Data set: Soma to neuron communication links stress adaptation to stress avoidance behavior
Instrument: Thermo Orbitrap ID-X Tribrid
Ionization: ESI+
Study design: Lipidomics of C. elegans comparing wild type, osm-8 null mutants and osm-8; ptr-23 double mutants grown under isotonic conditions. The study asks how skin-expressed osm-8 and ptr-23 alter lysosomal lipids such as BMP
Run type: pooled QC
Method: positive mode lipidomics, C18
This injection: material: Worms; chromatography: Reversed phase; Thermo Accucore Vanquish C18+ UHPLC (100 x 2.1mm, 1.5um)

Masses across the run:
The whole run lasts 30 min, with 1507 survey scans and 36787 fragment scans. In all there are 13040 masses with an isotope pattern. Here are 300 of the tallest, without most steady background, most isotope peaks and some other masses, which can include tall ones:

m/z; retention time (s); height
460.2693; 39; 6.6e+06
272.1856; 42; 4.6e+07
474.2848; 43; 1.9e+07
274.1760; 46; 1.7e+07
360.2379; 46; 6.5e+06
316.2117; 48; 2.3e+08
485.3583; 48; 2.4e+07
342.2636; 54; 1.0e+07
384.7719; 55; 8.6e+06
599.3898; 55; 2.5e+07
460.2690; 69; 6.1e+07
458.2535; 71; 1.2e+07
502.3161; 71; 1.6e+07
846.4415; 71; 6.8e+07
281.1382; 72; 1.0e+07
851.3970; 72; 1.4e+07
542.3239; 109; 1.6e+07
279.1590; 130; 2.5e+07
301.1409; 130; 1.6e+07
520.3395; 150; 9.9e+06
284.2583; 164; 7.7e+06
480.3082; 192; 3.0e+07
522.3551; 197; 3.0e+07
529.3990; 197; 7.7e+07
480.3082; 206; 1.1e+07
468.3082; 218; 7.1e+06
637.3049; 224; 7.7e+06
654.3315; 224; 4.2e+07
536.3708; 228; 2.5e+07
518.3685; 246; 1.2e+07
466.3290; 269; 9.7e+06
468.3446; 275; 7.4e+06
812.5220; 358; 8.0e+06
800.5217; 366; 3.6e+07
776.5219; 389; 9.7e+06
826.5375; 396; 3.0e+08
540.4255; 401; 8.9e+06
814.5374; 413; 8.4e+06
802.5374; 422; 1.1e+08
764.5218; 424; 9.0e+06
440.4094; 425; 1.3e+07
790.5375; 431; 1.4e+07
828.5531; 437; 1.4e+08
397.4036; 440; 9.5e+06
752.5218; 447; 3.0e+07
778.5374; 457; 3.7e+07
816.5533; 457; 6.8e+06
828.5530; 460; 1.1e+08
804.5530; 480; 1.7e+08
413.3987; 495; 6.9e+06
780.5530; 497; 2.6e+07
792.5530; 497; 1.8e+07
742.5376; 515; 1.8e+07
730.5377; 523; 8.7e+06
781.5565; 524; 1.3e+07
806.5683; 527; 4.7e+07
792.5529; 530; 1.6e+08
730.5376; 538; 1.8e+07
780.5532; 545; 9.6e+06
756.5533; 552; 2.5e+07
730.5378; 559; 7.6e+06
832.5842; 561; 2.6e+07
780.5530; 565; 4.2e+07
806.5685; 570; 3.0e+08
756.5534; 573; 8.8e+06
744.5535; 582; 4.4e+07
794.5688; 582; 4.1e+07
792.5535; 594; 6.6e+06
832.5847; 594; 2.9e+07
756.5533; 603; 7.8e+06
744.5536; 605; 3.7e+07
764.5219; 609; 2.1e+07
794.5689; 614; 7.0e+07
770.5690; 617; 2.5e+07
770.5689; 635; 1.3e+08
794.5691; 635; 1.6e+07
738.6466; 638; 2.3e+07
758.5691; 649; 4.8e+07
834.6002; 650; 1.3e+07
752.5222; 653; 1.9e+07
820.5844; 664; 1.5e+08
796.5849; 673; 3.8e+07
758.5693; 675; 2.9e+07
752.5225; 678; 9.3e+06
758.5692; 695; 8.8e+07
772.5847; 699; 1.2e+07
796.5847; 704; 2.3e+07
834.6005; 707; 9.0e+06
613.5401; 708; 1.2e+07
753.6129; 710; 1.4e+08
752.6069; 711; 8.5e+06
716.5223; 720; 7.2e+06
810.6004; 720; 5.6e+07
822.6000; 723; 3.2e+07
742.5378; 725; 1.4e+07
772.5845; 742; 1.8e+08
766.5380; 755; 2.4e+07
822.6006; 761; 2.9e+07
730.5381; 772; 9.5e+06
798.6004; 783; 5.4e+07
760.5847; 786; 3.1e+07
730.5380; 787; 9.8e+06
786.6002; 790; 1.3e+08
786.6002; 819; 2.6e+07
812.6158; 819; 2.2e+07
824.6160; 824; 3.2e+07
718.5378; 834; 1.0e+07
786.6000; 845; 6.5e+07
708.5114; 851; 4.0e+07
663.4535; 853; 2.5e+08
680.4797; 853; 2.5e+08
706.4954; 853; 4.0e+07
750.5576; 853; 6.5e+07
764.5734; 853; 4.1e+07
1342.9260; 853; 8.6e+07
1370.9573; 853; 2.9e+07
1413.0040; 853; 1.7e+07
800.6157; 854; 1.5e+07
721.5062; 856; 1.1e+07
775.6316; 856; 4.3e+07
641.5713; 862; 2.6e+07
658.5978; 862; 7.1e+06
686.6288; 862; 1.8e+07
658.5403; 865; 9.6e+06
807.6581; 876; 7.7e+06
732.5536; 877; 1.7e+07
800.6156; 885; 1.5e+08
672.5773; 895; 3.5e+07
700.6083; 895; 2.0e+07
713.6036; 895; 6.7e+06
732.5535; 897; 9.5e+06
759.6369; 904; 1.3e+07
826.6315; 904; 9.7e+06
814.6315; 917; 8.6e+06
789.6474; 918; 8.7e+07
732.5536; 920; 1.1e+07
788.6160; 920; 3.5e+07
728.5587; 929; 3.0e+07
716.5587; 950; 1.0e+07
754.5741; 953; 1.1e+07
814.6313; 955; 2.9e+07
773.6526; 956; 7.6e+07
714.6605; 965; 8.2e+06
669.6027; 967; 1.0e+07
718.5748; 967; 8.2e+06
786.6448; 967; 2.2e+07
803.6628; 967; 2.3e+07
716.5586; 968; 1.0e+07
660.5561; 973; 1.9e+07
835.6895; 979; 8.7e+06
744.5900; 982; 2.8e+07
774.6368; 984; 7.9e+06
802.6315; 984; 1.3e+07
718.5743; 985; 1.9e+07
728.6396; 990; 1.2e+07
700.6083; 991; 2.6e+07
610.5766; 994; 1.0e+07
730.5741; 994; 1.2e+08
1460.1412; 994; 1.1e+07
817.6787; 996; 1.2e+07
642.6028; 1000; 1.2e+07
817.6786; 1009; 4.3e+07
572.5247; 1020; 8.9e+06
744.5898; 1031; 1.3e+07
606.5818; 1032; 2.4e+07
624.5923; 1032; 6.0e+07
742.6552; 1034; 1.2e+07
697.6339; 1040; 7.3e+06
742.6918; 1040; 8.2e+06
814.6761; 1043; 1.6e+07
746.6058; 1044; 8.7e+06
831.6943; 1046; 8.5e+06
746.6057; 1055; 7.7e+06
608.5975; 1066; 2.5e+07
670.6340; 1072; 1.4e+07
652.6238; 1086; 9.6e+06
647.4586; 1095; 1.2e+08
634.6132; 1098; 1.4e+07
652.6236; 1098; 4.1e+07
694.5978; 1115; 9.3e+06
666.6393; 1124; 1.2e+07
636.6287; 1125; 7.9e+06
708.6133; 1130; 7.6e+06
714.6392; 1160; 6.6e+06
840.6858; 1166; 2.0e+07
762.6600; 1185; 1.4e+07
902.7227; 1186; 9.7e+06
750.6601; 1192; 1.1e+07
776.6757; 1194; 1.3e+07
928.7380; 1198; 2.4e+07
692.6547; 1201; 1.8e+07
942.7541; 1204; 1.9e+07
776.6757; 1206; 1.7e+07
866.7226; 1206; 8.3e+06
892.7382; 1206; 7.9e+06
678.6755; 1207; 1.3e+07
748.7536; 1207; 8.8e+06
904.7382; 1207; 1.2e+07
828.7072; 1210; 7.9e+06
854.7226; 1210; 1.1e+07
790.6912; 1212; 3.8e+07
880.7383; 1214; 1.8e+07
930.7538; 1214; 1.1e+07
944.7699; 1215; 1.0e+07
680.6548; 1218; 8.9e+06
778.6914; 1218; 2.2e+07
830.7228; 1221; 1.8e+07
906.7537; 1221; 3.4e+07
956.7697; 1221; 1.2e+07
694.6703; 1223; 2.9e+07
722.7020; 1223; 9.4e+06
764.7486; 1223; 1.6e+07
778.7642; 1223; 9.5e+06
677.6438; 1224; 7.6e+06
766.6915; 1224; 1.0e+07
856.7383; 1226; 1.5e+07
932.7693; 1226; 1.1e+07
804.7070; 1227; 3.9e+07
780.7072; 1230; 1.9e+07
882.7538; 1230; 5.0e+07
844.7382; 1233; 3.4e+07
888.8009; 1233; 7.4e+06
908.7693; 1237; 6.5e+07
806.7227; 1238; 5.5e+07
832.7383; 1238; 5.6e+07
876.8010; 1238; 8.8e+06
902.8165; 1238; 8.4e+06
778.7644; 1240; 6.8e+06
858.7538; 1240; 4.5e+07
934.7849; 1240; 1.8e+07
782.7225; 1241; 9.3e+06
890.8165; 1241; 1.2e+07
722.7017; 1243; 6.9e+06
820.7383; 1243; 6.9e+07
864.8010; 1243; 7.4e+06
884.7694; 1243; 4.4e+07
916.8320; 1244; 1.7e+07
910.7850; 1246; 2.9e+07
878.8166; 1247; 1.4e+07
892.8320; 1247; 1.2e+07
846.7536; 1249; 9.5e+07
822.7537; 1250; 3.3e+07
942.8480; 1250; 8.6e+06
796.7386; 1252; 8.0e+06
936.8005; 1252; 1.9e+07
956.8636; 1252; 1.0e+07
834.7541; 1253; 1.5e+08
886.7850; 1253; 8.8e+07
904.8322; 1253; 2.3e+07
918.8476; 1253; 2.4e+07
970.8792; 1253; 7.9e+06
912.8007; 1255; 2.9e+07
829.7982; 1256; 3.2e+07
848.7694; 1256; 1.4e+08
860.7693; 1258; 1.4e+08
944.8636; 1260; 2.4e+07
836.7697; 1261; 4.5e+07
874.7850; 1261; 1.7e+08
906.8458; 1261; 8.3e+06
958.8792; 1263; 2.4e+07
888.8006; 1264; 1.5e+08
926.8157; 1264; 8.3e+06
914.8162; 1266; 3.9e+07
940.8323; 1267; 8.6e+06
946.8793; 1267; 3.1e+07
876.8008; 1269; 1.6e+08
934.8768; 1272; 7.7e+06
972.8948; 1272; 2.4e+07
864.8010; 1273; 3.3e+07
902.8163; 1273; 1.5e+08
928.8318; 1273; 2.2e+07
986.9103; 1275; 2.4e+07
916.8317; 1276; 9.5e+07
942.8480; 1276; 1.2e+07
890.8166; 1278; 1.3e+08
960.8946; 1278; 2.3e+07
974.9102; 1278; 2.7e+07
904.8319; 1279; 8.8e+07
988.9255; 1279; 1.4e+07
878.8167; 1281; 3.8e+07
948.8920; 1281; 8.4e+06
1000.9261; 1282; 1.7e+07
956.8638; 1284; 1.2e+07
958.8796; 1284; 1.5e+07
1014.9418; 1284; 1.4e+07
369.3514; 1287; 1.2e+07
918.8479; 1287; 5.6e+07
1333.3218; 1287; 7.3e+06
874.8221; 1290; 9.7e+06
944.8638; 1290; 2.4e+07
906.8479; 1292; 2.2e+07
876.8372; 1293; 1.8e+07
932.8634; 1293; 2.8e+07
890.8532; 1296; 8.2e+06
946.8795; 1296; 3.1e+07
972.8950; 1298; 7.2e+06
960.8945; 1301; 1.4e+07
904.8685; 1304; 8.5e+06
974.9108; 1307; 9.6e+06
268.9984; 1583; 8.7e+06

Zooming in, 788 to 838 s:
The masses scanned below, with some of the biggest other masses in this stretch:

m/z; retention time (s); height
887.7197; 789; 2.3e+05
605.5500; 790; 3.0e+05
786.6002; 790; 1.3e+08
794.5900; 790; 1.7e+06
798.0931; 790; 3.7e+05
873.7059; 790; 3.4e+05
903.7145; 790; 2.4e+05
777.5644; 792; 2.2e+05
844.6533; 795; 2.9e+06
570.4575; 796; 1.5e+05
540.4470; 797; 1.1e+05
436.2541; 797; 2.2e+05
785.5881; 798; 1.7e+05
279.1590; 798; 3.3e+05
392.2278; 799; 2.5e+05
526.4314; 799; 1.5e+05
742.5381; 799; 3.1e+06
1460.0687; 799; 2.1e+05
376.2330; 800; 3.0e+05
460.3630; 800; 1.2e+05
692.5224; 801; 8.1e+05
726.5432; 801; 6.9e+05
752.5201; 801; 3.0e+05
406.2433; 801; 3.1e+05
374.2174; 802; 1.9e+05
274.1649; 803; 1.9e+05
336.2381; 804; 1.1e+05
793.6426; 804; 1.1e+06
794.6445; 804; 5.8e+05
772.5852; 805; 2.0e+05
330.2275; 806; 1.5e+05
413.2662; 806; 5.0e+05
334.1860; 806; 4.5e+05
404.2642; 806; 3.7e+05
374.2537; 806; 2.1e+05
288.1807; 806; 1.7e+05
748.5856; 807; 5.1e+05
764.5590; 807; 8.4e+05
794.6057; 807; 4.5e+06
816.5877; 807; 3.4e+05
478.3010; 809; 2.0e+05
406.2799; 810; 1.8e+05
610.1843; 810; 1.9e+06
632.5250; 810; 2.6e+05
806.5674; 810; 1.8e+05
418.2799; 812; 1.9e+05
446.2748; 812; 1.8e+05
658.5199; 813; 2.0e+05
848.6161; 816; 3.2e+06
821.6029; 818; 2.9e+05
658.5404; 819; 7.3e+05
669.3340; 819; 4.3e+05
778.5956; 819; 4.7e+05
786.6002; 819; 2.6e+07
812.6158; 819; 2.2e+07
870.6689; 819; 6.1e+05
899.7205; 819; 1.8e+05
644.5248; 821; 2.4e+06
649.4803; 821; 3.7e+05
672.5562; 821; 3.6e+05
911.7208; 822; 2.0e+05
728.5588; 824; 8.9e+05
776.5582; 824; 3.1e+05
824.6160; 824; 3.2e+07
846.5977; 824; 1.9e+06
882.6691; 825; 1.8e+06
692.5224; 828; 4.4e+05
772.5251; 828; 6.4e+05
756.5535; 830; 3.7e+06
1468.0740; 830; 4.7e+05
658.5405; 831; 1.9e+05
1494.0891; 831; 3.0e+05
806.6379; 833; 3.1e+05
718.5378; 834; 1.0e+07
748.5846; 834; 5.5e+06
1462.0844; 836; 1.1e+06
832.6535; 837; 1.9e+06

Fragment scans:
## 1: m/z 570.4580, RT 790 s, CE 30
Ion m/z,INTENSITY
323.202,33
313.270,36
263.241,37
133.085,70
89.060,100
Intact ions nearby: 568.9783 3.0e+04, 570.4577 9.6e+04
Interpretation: Ion C29H64NO9+, likely [M+NH4]+ of C29H60O9; structure open. This scan alone may not settle the call. Confidence 0.79.
Peak assignments: 89.060 = C4H9O2+ | 133.085 = C6H13O3+
Candidates for C29H60O9 [M+NH4]+, with the chance of each: 0.23 CCCCCCCCCCCCCOCCOCCOCCOCCOCCOCCOCCOCCO | 0.03 CC(C)CCCCCCCCCCOCCOCCOCCOCCOCCOCCOCCOCCO | 0.74 something else

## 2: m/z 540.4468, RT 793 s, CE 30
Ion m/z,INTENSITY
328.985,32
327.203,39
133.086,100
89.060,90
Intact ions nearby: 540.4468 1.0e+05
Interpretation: Ion C28H62NO8+, likely [M+NH4]+ of C28H58O8; structure open. Confidence 0.72.
Candidates for C28H58O8 [M+NH4]+, with the chance of each: 0.29 CCCCCCCCCCCCCCOCCOCCOCCOCCOCCOCCOCCO | 0.04 CCCCCCCCOCCOCCOCCOCCOCCOCCOCCOCCCCCC | 0.03 CCCCCCCCOCC(O)COCCOCCOCCOCC(O)COCCCCCCCC | 0.03 CCCCCCCOCCOCCOCCOCCOCCOCCOCCOCCCCCCC | 0.61 something else

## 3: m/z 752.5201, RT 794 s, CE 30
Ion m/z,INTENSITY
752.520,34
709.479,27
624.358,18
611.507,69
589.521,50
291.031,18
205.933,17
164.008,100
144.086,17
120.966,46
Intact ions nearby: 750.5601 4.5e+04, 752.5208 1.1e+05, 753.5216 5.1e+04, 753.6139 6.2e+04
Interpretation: Ion C40H76NNaO8P+, likely [M+Na]+ of C40H76NO8P; structure open.

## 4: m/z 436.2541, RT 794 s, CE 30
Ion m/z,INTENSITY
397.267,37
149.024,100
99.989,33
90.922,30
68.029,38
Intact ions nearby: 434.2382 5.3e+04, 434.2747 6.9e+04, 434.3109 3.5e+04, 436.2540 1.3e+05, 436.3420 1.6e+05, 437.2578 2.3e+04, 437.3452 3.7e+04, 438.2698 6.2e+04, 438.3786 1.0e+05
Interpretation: Tentative composition C20H38NO9+. This ion alone may not settle the call. Much of the strong signal is not assigned to this ion. The spectrum may be mixed.

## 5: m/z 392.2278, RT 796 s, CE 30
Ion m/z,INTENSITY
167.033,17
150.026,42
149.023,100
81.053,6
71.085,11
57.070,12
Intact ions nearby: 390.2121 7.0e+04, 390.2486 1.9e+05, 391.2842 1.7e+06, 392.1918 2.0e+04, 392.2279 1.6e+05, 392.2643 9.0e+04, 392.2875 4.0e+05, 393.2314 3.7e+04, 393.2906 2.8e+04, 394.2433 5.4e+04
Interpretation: Tentative composition C18H34NO8+. This ion alone may not settle the call. Confidence 0.66. The spectrum may be mixed.
Peak assignments: 57.070 = C4H9+ | 71.085 = C5H11+ | 149.023 = C8H5O3+ | 167.033 = C8H7O4+

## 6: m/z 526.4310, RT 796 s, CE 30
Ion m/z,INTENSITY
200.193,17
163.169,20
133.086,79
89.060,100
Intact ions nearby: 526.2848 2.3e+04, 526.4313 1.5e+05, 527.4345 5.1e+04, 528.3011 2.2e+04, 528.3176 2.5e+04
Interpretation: Ion C27H60NO8+, likely [M+NH4]+ of C27H56O8; structure open. This scan alone may not settle the call. Confidence 0.83.
Candidates for C27H56O8 [M+NH4]+, with the chance of each: 0.21 CCCCCCCCCCCCCOCCOCCOCCOCCOCCOCCOCCO | 0.05 CCCCCCCCCCCC(C)OCCOCCOCCOCCOCCOCCOCCO (in silico) | 0.74 something else

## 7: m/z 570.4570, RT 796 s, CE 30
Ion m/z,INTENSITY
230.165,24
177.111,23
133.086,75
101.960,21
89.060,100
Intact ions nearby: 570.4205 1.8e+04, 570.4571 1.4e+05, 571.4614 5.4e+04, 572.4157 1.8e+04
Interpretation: Ion C29H64NO9+, likely [M+NH4]+ of C29H60O9; structure open. This scan alone may not settle the call. Confidence 0.86.
Peak assignments: 89.060 = C4H9O2+ | 133.086 = C6H13O3+ | 177.111 = C8H17O4+
Candidates for C29H60O9 [M+NH4]+, with the chance of each: 0.29 CCCCCCCCCCCCCOCCOCCOCCOCCOCCOCCOCCOCCO | 0.04 CC(C)CCCCCCCCCCOCCOCCOCCOCCOCCOCCOCCOCCO | 0.03 CCCCCCCCCCCCOCC(C)OCCOCCOCCOCCOCCOCCOCCO | 0.64 something else

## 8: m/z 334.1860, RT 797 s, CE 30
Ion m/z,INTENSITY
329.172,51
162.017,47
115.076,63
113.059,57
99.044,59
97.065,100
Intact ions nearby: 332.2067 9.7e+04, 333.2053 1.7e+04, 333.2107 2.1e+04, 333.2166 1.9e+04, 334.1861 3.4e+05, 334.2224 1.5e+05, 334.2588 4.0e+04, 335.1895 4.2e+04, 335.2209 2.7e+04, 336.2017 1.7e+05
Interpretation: Composition C15H28NO7+; not identified further. This scan alone may not settle the call. Confidence 0.95.
Peak assignments: 97.065 = C6H9O+ | 99.044 = C5H7O2+ | 113.059 = C6H9O2+ | 115.076 = C6H11O2+

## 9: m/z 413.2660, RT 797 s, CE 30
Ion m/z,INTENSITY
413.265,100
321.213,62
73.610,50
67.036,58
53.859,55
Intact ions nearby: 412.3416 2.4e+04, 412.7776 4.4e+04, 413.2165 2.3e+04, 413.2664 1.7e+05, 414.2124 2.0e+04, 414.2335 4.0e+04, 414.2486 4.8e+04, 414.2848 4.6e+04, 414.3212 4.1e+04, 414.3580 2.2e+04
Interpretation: Composition C24H38NaO4+; not identified further. This scan alone may not settle the call. Much of the strong signal is not assigned to this ion.

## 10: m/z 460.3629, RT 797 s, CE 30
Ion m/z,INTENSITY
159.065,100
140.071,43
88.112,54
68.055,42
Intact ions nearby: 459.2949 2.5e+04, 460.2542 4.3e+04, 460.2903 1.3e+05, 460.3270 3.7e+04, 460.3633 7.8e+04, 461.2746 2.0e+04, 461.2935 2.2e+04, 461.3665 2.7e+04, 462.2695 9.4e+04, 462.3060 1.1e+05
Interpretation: Composition C25H50NO6+; not identified further. This scan alone may not settle the call. Confidence 0.95. The spectrum may be mixed.
Peak assignments: 159.065 = C7H11O4+

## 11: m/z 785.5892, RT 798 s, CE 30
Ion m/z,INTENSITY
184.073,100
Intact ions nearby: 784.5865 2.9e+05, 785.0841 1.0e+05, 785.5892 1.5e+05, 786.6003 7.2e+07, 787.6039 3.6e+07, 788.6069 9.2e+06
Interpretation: Ion C44H83NO8P+, likely [M+H]+ of C44H82NO8P; structure open. What was isolated is the M+1 isotope of that ion. Confidence 0.84. The spectrum may be mixed.

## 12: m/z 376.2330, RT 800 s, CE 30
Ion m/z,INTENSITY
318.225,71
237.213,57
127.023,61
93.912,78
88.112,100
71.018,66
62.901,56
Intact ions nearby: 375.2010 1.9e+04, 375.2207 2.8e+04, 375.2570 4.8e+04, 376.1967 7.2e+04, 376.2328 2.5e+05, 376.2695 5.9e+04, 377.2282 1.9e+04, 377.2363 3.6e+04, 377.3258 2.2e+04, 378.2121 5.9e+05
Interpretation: Tentative composition C18H34NO7+. This scan alone may not settle the call.

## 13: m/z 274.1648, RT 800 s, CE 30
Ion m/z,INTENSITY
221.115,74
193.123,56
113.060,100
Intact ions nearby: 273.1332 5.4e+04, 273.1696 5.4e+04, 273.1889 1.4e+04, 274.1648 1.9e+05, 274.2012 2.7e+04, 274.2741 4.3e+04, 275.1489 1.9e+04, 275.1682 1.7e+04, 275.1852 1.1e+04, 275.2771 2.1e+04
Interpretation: Tentative composition C13H24NO5+. This scan alone may not settle the call. Confidence 0.85.
Peak assignments: 113.060 = C6H9O2+ | 193.123 = C12H17O2+

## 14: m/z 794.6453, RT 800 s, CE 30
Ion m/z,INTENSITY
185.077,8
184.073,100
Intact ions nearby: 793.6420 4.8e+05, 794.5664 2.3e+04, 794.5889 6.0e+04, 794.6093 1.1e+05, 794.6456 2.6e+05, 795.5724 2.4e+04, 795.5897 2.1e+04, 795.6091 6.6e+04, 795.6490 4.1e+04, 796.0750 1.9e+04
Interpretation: Probably PC 35:0, C43H86NO8P, as [M+NH4]+. What was isolated is the M+1 isotope of that ion. Confidence 0.86.

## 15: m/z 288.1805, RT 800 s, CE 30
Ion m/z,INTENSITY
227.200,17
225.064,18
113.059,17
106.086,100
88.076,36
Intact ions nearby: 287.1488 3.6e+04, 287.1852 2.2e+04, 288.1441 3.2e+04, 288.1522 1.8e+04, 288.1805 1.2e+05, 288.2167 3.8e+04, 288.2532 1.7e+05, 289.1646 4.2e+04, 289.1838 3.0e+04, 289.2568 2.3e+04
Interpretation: Composition C14H26NO5+; not identified further. This scan alone may not settle the call. Confidence 0.96. The spectrum may be mixed.
Peak assignments: 88.076 = C4H10NO+ | 106.086 = C4H12NO2+ | 113.059 = C6H9O2+

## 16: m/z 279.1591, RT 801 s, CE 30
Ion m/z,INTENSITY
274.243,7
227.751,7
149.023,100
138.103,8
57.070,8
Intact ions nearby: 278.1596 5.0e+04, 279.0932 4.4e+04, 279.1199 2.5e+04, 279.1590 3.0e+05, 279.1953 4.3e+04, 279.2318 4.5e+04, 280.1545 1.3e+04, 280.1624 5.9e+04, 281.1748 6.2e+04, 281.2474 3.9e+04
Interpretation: Ion C16H23O4+, likely [M+H]+ of C16H22O4; structure open. Confidence 0.80.
Peak assignments: 57.070 = C4H9+ | 149.023 = C8H5O3+
Candidates for C16H22O4 [M+H]+, with the chance of each: 0.26 Dibutyl phthalate, CCCCOC(=O)c1ccccc1C(=O)OCCCC | 0.14 Diisobutyl phthalate, CC(C)COC(=O)c1ccccc1C(=O)OCC(C)C | 0.04 MEHP, CCCCC(CC)COC(=O)c1ccccc1C(=O)O | 0.56 something else

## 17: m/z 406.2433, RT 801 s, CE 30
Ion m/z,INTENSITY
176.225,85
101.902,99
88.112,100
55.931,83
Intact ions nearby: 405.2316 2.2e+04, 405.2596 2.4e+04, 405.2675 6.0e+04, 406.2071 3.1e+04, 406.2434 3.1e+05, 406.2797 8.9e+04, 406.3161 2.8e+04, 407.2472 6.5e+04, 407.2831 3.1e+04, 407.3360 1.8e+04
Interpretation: Tentative composition C19H36NO8+. This scan alone may not settle the call. Much of the strong signal is not assigned to this ion.

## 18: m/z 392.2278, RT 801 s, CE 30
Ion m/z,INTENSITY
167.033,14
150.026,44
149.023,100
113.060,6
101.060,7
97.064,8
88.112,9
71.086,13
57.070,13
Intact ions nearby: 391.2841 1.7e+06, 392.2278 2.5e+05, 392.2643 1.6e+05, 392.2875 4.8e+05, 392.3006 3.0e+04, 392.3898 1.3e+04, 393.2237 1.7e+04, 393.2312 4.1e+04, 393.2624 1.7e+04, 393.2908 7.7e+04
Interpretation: Tentative composition C18H34NO8+. This ion alone may not settle the call. Confidence 0.66. The spectrum may be mixed.
Peak assignments: 57.070 = C4H9+ | 71.086 = C5H11+ | 88.112 = C5H14N+ | 97.064 = C6H9O+ | 101.060 = C5H9O2+ | 113.060 = C6H9O2+ | 149.023 = C8H5O3+ | 167.033 = C8H7O4+

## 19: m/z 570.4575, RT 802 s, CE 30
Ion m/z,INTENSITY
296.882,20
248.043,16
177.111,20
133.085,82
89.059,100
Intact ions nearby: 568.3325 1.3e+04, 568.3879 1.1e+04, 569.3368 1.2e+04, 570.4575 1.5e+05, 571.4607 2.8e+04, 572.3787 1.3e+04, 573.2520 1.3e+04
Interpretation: Tentative composition C29H64NO9+. Confidence 0.62.
Peak assignments: 89.059 = C4H9O2+ | 133.085 = C6H13O3+ | 177.111 = C8H17O4+

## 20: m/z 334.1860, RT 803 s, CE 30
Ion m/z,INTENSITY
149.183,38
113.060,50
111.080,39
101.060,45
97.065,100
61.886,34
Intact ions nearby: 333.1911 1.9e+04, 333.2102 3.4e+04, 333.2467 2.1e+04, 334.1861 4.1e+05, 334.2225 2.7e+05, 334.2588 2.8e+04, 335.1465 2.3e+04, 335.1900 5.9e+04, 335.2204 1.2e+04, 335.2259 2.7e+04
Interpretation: Composition C15H28NO7+; not identified further. This scan alone may not settle the call. Confidence 0.96.
Peak assignments: 97.065 = C6H9O+ | 101.060 = C5H9O2+ | 111.080 = C7H11O+ | 113.060 = C6H9O2+

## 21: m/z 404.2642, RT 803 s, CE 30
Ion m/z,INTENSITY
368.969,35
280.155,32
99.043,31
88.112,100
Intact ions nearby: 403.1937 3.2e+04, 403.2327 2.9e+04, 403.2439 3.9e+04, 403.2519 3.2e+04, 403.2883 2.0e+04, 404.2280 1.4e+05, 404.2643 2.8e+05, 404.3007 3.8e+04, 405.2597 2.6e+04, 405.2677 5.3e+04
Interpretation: Tentative composition C20H38NO7+. This ion alone may not settle the call. Confidence 0.62.
Peak assignments: 88.112 = C5H14N+ | 99.043 = C5H7O2+

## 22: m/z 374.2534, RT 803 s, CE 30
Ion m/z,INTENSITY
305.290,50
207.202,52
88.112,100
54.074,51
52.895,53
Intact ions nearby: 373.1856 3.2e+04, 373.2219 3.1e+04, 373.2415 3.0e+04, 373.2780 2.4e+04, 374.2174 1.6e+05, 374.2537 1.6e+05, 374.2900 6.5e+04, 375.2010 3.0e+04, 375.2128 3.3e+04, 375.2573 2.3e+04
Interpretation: Tentative composition C19H36NO6+. This scan alone may not settle the call. Much of the strong signal is not assigned to this ion. The spectrum may be mixed.

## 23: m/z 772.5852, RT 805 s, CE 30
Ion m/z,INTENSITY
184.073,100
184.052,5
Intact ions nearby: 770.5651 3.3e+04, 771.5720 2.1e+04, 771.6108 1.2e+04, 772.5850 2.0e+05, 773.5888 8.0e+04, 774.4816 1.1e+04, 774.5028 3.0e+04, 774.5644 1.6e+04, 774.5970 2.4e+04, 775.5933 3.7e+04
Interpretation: Tentative composition C43H83NO8P+. Confidence 0.82.
Peak assignments: 184.073 = C5H15NO4P+

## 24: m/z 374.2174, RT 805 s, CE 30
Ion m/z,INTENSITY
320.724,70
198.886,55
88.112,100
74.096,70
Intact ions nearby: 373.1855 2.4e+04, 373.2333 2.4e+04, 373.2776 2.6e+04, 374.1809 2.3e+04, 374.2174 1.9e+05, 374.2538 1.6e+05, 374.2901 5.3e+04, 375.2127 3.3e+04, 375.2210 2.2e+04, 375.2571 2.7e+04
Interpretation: Tentative composition C18H32NO7+. This scan alone may not settle the call. Confidence 0.75. The spectrum may be mixed.
Peak assignments: 74.096 = C4H12N+ | 88.112 = C5H14N+

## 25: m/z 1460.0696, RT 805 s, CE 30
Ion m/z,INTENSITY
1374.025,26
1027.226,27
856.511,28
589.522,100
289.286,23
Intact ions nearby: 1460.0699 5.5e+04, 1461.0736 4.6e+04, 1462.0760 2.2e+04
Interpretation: Tentative composition C80H153N2O16P2+. This ion alone may not settle the call. Much of the strong signal is not assigned to this ion.

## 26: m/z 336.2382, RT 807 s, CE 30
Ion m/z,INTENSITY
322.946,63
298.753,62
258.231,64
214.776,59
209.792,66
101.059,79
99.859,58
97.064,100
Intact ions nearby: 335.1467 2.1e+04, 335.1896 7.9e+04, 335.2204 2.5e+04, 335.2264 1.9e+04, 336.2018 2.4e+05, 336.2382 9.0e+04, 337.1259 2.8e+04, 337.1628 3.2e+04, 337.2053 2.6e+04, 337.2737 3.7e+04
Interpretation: Composition C16H34NO6+; not identified further. This scan alone may not settle the call. Much of the strong signal is not assigned to this ion. The spectrum may be mixed.

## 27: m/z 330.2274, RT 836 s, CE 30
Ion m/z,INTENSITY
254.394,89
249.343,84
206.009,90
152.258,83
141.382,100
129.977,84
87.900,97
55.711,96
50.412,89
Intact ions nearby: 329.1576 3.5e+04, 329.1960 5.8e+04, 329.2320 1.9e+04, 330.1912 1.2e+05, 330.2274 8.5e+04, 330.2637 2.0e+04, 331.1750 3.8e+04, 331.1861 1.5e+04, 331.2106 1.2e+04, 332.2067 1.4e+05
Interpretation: Tentative composition C17H32NO5+. This scan alone may not settle the call. Much of the strong signal is not assigned to this ion. The spectrum may be mixed.

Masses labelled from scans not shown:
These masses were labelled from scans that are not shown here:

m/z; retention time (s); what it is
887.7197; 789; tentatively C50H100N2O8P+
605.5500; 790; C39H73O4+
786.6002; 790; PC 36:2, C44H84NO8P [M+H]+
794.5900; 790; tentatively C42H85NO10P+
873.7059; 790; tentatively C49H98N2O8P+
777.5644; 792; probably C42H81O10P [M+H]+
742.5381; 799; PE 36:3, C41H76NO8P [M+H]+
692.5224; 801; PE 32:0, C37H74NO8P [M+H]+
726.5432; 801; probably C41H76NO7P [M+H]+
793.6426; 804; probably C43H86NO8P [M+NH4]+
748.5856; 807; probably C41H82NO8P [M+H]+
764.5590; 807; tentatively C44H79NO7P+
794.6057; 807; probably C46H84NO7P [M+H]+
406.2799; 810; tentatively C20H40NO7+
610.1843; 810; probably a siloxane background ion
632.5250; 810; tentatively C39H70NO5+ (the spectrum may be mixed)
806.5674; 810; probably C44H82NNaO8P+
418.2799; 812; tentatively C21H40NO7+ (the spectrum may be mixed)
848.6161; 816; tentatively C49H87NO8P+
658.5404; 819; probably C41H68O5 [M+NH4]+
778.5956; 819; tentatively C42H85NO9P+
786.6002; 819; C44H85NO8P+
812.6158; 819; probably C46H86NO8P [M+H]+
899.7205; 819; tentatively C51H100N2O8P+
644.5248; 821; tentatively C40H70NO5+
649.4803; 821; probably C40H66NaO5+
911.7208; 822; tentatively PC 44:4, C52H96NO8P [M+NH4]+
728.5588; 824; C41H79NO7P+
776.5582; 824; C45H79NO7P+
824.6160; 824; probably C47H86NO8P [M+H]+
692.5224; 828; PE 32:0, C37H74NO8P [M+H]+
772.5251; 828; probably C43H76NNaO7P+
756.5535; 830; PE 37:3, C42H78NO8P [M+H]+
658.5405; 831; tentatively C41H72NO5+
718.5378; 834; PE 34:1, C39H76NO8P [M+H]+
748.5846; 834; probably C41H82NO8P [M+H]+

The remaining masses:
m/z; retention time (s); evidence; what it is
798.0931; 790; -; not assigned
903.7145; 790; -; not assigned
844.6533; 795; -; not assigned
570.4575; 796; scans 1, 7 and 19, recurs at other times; probably C29H60O9 [M+NH4]+ (perhaps background, or a peak's tail)
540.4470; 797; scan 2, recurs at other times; probably C28H58O8 [M+NH4]+ (perhaps background, or a peak's tail)
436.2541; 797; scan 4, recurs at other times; tentatively C20H38NO9+ (the spectrum may be mixed) (perhaps background, or a peak's tail)
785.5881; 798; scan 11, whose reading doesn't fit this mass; not assigned
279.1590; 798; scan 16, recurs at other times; probably C16H22O4 [M+H]+ (perhaps background, or a peak's tail)
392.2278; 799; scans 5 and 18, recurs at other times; tentatively C18H34NO8+ (the spectrum may be mixed) (perhaps background, or a peak's tail)
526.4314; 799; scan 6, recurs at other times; probably C27H56O8 [M+NH4]+ (perhaps background, or a peak's tail)
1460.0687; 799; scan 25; tentatively C80H153N2O16P2+ (the spectrum may be mixed)
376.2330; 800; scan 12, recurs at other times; tentatively C18H34NO7+ (perhaps background, or a peak's tail)
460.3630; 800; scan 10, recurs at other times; probably C25H50NO6+ (the spectrum may be mixed) (perhaps background, or a peak's tail)
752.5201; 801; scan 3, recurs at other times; probably C40H76NO8P [M+Na]+ (perhaps background, or a peak's tail)
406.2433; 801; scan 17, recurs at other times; tentatively C19H36NO8+ (the spectrum may be mixed) (perhaps background, or a peak's tail)
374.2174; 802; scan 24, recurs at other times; tentatively C18H32NO7+ (the spectrum may be mixed) (perhaps background, or a peak's tail)
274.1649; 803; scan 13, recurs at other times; tentatively C13H24NO5+ (perhaps background, or a peak's tail)
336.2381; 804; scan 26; probably C16H34NO6+ (the spectrum may be mixed)
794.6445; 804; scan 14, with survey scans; probably an isotope peak of 793.6426
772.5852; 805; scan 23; tentatively C43H83NO8P+
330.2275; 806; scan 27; tentatively C17H32NO5+ (the spectrum may be mixed)
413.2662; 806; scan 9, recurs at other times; probably C24H38NaO4+ (the spectrum may be mixed) (perhaps background, or a peak's tail)
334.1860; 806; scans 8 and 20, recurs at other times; probably C15H28NO7+ (perhaps background, or a peak's tail)
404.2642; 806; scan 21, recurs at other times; tentatively C20H38NO7+ (perhaps background, or a peak's tail)
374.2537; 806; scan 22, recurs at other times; tentatively C19H36NO6+ (the spectrum may be mixed) (perhaps background, or a peak's tail)
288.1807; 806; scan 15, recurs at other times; probably C14H26NO5+ (the spectrum may be mixed) (perhaps background, or a peak's tail)
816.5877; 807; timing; probably [M+Na]+ of the molecule that gives 794.6057 (C46H84NO7P)
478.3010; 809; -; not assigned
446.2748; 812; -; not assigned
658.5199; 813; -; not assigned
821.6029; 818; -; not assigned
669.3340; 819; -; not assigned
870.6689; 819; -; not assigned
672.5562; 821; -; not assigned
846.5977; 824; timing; probably [M+Na]+ of the molecule that gives 824.6160 (C47H86NO8P)
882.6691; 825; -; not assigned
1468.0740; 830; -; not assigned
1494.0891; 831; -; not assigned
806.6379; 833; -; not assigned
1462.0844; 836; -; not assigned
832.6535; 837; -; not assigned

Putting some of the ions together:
- At 807 s, 2 masses probably come from one molecule, C46H84NO7P: 794.6057 [M+H]+ and 816.5877 [M+Na]+.
- At 824 s, 2 masses probably come from one molecule, C47H86NO8P: 824.6160 [M+H]+ and 846.5977 [M+Na]+.